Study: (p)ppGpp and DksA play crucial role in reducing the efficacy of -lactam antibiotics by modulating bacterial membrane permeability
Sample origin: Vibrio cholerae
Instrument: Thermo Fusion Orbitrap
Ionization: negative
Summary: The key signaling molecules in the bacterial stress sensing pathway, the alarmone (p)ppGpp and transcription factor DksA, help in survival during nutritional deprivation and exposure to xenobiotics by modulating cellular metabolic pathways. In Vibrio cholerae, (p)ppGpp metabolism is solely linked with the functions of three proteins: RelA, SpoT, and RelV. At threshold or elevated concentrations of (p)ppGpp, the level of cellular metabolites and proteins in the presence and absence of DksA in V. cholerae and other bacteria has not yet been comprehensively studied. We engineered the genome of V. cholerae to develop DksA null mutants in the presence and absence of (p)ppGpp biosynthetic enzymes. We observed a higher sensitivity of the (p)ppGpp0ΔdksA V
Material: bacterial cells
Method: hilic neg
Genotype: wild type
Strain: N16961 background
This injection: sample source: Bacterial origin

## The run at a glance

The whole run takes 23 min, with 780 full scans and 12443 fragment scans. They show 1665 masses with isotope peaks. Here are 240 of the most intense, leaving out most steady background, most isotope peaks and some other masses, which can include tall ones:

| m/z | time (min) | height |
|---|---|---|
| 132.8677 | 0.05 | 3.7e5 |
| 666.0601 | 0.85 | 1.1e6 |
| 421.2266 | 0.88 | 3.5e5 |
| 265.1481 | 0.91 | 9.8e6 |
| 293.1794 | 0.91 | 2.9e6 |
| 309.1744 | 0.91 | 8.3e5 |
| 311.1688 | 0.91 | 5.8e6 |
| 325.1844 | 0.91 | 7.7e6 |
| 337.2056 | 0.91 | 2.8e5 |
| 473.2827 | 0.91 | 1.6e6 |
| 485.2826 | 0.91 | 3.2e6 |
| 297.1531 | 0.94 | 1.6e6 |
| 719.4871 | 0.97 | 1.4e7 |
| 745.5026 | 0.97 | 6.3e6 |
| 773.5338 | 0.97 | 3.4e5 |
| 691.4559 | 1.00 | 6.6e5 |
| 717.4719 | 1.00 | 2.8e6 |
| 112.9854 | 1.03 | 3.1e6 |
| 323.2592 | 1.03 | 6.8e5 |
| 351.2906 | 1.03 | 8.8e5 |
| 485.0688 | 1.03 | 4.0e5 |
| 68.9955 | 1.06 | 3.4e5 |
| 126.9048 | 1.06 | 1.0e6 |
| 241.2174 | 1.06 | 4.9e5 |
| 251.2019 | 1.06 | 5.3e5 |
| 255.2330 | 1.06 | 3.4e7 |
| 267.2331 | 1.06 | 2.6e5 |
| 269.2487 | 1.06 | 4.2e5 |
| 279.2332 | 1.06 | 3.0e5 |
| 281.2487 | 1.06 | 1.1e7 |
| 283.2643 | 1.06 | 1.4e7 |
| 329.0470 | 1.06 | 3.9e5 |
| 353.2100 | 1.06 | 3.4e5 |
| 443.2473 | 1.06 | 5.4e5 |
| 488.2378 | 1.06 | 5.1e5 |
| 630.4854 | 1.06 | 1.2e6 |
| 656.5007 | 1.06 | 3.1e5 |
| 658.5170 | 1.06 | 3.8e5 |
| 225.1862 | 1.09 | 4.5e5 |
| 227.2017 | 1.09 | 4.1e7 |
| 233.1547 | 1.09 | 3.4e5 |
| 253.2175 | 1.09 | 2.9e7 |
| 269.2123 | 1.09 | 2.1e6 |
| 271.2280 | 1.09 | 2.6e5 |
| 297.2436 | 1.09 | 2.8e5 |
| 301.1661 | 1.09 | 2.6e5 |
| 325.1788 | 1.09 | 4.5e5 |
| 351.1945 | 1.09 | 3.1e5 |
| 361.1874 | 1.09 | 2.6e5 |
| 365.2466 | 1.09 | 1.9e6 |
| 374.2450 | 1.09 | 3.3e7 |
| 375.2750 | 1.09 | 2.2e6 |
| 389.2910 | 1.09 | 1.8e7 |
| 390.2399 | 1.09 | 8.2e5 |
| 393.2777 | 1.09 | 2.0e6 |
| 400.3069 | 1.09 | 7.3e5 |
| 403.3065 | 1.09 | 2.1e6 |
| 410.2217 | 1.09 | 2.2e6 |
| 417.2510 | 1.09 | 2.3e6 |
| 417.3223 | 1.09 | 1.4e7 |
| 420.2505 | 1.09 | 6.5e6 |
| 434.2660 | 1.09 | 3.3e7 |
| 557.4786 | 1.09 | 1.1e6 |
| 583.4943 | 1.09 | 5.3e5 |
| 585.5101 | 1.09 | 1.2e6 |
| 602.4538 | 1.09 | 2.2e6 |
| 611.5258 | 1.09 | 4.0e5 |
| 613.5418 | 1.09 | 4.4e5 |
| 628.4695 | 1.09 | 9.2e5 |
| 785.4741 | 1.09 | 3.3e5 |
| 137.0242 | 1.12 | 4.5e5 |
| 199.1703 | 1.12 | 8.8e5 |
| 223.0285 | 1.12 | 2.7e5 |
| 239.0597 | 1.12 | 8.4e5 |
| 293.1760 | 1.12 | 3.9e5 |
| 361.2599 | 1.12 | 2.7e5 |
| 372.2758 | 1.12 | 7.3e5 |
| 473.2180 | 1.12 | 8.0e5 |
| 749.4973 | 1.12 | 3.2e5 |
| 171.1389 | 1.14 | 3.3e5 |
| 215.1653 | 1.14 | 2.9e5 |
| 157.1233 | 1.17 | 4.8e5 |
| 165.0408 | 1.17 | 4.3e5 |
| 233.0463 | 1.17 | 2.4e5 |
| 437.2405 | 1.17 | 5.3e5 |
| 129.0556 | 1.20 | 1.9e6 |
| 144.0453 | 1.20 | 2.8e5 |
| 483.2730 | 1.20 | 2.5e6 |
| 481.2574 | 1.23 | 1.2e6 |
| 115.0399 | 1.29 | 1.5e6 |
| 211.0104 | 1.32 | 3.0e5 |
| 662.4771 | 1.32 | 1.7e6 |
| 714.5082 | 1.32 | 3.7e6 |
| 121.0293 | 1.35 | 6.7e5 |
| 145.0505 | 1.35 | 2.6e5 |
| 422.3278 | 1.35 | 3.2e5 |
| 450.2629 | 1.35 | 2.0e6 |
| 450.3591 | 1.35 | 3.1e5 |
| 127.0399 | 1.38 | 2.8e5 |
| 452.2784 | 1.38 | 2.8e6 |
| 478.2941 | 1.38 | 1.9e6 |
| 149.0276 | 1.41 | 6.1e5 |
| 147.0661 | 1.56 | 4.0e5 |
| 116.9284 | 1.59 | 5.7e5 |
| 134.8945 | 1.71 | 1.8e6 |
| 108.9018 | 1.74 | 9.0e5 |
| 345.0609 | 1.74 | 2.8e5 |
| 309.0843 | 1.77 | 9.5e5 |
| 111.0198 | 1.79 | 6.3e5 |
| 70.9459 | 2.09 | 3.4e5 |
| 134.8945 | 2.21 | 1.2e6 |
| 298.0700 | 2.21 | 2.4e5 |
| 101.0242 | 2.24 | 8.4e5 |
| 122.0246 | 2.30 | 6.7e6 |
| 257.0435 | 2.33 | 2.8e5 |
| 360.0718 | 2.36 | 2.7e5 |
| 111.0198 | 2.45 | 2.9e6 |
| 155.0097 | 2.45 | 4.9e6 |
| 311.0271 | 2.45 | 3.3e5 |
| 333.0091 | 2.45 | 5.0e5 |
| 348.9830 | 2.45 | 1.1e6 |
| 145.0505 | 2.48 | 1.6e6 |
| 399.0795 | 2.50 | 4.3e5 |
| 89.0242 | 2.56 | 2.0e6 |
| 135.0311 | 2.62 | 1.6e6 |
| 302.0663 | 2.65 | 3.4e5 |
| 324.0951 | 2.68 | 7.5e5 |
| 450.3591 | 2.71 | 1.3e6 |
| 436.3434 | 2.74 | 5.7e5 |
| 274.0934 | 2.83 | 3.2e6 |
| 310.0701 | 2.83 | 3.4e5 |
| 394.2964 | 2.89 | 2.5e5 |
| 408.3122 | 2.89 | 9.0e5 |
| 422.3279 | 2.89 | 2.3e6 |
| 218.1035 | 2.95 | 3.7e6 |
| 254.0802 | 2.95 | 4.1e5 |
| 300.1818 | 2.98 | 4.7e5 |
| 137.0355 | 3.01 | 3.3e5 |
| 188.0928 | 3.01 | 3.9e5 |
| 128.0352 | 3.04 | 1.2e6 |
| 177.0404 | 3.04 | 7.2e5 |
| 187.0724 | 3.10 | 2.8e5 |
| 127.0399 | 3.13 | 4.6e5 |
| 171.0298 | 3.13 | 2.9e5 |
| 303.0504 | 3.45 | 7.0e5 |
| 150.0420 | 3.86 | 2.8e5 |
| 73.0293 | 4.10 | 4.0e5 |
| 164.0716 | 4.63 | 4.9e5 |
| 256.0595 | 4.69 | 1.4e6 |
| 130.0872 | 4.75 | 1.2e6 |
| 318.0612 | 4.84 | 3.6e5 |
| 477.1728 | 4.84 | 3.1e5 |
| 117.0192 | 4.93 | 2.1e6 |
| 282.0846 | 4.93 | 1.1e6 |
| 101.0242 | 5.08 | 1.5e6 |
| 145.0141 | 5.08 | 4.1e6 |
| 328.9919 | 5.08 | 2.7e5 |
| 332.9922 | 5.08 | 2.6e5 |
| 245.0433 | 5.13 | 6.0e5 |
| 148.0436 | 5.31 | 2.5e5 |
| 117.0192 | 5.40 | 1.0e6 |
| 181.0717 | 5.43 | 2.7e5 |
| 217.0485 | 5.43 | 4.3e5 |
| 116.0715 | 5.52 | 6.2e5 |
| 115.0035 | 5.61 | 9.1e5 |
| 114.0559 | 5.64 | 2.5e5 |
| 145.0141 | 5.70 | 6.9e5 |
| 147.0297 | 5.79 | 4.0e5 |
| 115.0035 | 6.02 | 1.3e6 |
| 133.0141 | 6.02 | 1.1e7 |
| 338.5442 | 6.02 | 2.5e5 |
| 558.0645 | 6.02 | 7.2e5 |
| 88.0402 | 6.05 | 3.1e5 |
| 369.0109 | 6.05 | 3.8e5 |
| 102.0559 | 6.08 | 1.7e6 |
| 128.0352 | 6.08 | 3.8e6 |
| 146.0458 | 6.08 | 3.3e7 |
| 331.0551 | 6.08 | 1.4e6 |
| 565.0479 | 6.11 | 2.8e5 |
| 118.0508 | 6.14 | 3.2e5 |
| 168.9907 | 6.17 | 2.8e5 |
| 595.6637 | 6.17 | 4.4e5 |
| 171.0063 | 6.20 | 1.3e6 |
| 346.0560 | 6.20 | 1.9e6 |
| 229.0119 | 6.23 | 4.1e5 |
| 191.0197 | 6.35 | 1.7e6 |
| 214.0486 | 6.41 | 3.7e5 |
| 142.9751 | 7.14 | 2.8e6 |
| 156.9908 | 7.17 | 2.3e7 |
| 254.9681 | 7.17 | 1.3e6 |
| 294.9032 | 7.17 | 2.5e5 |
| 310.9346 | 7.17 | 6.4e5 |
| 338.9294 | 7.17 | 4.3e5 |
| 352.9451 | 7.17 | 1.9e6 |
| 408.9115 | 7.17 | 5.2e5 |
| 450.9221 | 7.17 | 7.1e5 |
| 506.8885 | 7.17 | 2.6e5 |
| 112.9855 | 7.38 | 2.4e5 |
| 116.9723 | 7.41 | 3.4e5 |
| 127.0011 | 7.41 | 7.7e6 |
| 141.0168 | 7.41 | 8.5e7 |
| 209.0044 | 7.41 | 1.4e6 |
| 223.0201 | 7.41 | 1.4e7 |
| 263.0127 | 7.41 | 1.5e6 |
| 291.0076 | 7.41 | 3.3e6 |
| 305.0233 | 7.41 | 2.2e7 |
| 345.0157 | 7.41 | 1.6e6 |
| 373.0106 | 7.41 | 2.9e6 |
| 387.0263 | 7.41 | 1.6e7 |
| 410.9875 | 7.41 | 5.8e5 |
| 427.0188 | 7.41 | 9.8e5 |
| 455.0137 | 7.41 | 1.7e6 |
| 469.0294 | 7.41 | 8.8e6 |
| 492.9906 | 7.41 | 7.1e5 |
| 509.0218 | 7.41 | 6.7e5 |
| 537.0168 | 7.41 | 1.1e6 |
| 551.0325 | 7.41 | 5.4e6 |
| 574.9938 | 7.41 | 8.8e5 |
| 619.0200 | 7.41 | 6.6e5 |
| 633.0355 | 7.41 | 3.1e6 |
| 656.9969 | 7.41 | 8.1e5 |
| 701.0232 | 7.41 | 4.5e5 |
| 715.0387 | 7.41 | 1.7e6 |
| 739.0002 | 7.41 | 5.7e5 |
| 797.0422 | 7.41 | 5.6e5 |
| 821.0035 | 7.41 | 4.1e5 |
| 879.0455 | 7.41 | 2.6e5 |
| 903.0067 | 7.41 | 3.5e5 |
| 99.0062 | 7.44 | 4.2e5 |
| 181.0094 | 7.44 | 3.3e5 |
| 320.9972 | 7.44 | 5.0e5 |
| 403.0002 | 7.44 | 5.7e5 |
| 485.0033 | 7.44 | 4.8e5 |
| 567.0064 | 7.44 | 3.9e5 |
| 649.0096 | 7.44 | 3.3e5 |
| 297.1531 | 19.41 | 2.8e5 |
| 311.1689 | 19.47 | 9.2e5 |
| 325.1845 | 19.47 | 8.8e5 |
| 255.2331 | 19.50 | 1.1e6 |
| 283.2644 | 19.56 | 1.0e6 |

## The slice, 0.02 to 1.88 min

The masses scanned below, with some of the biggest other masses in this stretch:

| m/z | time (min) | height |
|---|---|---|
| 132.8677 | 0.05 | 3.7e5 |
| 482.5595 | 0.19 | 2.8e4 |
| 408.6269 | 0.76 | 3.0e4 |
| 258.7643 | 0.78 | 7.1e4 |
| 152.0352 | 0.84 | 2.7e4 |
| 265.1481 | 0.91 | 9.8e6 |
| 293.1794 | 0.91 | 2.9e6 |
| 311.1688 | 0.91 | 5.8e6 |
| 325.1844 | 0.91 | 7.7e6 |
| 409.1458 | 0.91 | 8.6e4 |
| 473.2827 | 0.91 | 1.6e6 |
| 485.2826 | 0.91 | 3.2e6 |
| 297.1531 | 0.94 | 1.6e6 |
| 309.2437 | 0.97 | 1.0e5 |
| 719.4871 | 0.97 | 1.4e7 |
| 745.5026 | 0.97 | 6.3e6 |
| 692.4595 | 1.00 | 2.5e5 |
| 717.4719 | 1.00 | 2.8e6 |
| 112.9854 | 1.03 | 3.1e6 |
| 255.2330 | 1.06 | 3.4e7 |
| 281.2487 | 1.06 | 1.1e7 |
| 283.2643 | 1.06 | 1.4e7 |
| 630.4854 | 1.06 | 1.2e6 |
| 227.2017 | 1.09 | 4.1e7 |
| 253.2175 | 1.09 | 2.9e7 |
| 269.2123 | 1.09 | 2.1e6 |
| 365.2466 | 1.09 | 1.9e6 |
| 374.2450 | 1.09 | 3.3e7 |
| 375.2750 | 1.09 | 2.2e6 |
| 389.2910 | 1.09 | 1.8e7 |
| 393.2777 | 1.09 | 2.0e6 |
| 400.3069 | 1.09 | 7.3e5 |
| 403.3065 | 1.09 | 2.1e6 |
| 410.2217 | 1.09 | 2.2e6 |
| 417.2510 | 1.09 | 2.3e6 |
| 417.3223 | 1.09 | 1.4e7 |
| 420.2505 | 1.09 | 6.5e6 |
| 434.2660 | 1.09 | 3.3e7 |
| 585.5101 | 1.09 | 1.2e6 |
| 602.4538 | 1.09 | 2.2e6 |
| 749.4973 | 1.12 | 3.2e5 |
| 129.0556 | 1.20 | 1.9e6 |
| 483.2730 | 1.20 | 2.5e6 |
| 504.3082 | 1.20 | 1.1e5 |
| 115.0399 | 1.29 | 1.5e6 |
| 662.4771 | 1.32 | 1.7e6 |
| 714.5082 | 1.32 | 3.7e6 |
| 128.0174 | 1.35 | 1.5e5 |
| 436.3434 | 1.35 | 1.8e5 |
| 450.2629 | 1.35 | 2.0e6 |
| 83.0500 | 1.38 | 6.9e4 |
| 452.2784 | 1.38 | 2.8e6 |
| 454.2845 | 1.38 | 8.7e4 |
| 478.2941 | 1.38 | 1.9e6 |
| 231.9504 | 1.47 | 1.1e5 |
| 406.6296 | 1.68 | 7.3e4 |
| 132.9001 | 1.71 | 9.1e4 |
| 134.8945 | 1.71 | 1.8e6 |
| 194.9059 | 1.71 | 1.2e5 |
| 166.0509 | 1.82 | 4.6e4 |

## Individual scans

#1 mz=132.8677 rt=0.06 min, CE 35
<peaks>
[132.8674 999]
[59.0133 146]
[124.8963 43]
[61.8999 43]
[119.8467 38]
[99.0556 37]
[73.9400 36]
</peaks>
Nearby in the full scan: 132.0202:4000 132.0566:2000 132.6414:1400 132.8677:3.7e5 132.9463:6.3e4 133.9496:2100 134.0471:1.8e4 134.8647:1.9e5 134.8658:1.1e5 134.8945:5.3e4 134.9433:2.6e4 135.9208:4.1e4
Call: Not annotated.

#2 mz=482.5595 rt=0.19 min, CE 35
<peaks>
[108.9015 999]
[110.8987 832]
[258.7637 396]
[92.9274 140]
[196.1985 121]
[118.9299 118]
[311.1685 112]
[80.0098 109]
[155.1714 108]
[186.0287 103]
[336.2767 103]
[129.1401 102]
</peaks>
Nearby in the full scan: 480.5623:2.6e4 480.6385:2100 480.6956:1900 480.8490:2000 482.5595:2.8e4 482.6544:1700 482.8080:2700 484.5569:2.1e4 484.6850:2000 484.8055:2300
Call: Likely inorganic or metal-containing ion. Confidence 0.80.

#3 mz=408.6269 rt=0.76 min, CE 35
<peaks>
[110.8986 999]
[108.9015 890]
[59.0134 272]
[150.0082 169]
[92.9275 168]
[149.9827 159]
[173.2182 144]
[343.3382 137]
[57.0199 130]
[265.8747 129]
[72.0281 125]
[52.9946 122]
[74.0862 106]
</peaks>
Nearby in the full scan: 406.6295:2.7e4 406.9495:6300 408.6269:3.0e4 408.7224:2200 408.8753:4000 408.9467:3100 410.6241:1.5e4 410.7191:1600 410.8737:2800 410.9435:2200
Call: Likely inorganic or metal-containing ion. Confidence 0.80.

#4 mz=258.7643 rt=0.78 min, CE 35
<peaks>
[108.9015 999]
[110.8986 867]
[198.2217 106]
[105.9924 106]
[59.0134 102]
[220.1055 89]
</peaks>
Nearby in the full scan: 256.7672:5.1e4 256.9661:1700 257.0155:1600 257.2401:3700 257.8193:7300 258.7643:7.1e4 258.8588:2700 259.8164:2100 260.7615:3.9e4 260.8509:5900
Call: Likely inorganic or metal-containing ion. Confidence 0.80.

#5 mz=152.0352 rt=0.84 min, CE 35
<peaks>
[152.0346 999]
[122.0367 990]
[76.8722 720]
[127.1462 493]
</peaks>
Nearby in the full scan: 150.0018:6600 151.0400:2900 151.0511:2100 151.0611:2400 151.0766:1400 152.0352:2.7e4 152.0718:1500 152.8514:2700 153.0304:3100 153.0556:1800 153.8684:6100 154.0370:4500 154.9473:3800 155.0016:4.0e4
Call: Ion formula probably C7H6NO3-.

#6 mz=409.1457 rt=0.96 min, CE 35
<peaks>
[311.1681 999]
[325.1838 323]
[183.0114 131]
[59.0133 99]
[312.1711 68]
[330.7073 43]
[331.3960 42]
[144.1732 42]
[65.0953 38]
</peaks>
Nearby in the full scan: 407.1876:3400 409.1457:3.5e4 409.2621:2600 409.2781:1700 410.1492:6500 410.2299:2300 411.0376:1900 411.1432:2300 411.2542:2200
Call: Losses from the precursor: H3PO4 to 311.1681.

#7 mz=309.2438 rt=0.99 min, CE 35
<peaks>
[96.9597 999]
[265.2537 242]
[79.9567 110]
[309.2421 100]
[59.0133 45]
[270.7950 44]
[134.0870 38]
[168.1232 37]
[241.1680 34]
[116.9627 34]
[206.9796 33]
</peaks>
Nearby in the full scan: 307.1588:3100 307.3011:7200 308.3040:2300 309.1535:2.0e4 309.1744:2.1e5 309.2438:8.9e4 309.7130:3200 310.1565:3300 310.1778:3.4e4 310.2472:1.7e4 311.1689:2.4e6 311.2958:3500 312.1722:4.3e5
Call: Ion formula probably C19H33O3-. The spectrum may be mixed.

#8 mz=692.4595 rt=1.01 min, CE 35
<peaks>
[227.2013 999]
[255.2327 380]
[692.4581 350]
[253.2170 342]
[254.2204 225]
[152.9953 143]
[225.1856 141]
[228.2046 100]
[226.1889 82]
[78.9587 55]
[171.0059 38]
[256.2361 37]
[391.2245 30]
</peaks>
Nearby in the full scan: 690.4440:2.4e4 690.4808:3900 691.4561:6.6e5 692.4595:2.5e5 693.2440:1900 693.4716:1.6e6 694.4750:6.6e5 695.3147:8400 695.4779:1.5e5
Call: Ion formula probably C36H68O10P-.

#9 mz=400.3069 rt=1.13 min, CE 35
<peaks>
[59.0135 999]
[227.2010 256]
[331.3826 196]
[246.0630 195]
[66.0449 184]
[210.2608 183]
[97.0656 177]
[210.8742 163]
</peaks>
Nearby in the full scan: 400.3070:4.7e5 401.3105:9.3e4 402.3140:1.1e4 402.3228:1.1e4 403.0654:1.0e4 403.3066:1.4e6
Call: Ion formula probably C22H42NO5-. Confidence 0.82.
Peak formulas, by exact mass:
227.2010 = C14H27O2- (C8H15NO3 lost)
97.0656 = C6H9O-
59.0135 = C2H3O2-

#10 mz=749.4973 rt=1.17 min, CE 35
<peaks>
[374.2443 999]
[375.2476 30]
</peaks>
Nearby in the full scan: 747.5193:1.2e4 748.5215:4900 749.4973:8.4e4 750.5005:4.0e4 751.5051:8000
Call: Ion formula probably C42H65N6O6-. Confidence 0.88. Likely class: Benzene and substituted derivatives. Another ion of the same compound would help confirm this.
Peak formulas, by exact mass:
374.2443 = C21H32N3O3-

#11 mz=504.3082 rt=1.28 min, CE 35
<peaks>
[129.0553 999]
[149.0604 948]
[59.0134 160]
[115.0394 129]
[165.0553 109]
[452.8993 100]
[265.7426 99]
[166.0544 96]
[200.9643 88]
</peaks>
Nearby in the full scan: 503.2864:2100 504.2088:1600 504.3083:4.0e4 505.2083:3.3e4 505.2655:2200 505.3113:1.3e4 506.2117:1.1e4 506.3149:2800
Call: Formula candidates: C25H47NO7P-, score 0.20.

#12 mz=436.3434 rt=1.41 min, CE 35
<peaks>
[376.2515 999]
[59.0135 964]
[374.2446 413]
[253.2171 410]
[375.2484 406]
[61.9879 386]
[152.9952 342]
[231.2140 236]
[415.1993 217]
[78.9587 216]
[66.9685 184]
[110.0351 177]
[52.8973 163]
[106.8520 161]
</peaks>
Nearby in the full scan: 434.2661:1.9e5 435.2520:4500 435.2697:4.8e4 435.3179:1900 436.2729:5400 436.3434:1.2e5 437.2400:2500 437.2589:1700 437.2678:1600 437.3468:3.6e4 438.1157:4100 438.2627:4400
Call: Unassigned.

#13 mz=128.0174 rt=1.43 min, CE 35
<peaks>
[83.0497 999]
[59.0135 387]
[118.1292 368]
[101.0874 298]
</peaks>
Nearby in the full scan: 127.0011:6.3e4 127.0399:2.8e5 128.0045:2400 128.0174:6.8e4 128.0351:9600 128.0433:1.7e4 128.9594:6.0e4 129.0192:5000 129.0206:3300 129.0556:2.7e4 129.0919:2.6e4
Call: Ion formula C5H6NOS-; adduct and structure open. A better scan would help confirm this. Much of the strong signal is not assigned to this ion.

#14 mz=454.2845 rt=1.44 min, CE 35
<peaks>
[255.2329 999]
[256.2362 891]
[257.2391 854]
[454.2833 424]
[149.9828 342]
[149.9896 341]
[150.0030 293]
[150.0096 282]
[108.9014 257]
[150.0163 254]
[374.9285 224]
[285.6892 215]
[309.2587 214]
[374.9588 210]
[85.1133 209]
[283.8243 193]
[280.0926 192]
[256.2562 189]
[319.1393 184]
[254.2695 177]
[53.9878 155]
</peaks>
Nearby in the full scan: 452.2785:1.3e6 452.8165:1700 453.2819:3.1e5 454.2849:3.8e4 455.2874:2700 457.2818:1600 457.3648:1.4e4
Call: Ion formula probably C21H43NO7P-. The selected precursor is its M+2 isotope peak.

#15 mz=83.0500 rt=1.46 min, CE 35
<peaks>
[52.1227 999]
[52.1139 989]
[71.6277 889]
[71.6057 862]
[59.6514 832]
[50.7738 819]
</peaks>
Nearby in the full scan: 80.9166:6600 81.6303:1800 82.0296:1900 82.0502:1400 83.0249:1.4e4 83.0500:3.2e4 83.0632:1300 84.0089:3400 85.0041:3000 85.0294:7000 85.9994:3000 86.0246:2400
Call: Ion formula probably C5H7O-. Possibly formed in the source. Much of the strong signal is not assigned to this ion.

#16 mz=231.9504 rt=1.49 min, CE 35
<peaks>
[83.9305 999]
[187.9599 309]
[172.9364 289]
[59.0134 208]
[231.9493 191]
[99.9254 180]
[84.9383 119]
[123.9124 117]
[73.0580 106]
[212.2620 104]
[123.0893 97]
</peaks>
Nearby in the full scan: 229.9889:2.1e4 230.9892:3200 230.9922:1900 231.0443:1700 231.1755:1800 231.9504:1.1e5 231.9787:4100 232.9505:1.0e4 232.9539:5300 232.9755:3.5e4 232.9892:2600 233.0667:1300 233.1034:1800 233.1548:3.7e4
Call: Likely inorganic or metal-containing ion. Confidence 0.80.

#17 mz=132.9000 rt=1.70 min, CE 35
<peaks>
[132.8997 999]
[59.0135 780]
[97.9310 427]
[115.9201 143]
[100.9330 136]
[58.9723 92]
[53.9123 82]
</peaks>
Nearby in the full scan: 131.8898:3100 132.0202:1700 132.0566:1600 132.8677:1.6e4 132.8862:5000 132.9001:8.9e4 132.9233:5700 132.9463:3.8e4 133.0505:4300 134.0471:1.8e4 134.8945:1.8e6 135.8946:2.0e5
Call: Likely inorganic or metal-containing ion. Confidence 0.80.

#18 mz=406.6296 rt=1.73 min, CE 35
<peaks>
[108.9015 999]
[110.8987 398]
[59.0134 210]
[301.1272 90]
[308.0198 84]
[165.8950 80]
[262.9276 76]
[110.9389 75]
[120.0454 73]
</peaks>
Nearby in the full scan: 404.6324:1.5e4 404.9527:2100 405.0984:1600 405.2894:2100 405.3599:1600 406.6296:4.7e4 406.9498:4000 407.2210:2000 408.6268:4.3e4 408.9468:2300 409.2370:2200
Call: Likely inorganic or metal-containing ion. Confidence 0.80.

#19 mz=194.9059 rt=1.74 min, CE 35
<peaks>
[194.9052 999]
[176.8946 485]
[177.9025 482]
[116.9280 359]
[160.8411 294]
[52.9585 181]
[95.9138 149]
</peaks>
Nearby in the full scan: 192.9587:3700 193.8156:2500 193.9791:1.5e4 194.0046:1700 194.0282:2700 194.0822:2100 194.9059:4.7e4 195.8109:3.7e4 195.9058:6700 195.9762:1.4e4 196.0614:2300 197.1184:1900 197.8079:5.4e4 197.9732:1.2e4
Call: Likely inorganic or metal-containing ion. Confidence 0.80.

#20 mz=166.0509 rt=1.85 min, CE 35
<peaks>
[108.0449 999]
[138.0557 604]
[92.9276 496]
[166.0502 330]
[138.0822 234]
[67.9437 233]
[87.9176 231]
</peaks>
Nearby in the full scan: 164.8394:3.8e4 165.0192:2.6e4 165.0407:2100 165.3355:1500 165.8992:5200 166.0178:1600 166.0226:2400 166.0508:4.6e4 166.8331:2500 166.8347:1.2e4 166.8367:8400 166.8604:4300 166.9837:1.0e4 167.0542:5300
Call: Likely formula C8H9NO3 ([M-H]-, ion C8H8NO3-). A better scan would help confirm this. Confidence 0.91.
Peak formulas, by exact mass:
166.0502 = C8H8NO3- precursor
138.0557 = C7H8NO2- (CO lost)
108.0449 = C6H6NO- (C2H2O2 lost)
Structure candidates for C8H9NO3 [M-H]-, most likely first:
Pyridoxal, Cc1ncc(CO)c(C=O)c1O: 0.29
Isopyridoxal, Cc1ncc(C=O)c(CO)c1O: 0.03
something else: 0.68

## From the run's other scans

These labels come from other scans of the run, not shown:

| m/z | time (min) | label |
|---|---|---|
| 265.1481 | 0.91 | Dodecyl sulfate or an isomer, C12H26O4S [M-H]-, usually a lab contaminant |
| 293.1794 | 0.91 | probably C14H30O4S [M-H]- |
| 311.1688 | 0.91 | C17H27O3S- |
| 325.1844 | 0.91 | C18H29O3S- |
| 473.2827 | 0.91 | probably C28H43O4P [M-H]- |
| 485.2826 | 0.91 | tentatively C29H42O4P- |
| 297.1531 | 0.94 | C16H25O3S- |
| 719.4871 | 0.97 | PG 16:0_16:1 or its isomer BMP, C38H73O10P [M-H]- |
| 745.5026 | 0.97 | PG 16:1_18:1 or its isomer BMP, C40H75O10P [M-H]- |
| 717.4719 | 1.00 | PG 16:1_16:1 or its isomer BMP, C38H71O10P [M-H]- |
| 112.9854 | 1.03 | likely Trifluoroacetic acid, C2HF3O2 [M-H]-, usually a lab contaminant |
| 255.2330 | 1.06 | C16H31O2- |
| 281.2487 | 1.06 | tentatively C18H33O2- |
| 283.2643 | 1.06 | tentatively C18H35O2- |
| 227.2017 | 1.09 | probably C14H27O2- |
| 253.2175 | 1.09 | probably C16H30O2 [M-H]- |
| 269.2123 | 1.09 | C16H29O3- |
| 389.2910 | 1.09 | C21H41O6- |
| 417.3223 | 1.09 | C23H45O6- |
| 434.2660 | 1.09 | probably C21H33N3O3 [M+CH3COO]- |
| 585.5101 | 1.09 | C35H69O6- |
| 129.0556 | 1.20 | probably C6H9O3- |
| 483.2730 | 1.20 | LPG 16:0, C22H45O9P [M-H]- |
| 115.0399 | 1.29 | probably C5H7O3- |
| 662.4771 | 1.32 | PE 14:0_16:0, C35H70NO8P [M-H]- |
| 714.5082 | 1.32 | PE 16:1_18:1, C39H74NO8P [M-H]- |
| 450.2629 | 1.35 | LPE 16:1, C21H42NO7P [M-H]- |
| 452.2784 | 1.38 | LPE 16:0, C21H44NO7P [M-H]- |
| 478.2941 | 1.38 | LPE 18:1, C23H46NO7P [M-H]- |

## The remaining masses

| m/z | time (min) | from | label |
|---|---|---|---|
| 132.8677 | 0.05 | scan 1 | unknown |
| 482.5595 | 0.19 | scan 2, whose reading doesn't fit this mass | unknown |
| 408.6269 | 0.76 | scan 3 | probably an inorganic or metal-containing ion |
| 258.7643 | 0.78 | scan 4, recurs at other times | probably an inorganic or metal-containing ion (perhaps background, or a peak's tail) |
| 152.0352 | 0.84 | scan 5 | tentatively C7H6NO3- |
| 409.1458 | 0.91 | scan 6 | unknown |
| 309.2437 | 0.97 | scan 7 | tentatively C19H33O3- (the spectrum may be mixed) |
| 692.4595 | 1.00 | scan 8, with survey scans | probably an isotope peak of 691.4559 |
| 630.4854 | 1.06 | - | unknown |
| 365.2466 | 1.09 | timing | probably [M+Cl]- of the molecule that gives 389.2910 (C19H38O4) |
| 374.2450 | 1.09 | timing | probably [M-H]- of the molecule that gives 434.2660 (C21H33N3O3) |
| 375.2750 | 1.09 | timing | probably [M+HCOO]- of the molecule that gives 389.2910 (C19H38O4) |
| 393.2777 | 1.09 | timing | probably [M+Cl]- of the molecule that gives 417.3223 (C21H42O4) |
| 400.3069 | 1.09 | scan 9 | tentatively C22H42NO5- |
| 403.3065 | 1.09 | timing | probably [M+HCOO]- of the molecule that gives 417.3223 (C21H42O4) |
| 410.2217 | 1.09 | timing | probably [M+Cl]- of the molecule that gives 434.2660 (C21H33N3O3) |
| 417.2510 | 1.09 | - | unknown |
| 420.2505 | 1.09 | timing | probably [M+HCOO]- of the molecule that gives 434.2660 (C21H33N3O3) |
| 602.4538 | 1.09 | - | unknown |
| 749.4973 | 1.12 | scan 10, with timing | probably [2M-H]- of the molecule that gives 434.2660 (C21H33N3O3) |
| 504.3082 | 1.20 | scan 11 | unknown |
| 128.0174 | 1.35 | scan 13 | probably C5H6NOS- (the spectrum may be mixed) |
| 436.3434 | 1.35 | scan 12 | unknown |
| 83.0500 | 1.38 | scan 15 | tentatively C5H7O- (the spectrum may be mixed) |
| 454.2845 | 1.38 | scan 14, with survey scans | probably an isotope peak of 452.2784 |
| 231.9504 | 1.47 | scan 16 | probably an inorganic or metal-containing ion |
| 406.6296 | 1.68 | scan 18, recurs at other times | probably an inorganic or metal-containing ion (perhaps background, or a peak's tail) |
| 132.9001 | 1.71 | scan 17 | probably an inorganic or metal-containing ion |
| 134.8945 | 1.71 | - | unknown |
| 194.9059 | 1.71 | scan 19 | probably an inorganic or metal-containing ion |
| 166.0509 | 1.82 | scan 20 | probably C8H9NO3 [M-H]- |

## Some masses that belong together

- At 1.09 min, 5 masses probably come from one molecule, C21H33N3O3: 434.2660 [M+CH3COO]-, 374.2450 [M-H]-, 420.2505 [M+HCOO]-, 410.2217 [M+Cl]- and 749.4973 [2M-H]-.
- At 1.09 min, 3 masses probably come from one molecule, C19H38O4: 389.2910 [M+CH3COO]-, 375.2750 [M+HCOO]- and 365.2466 [M+Cl]-.
- At 1.09 min, 3 masses probably come from one molecule, C21H42O4: 417.3223 [M+CH3COO]-, 403.3065 [M+HCOO]- and 393.2777 [M+Cl]-.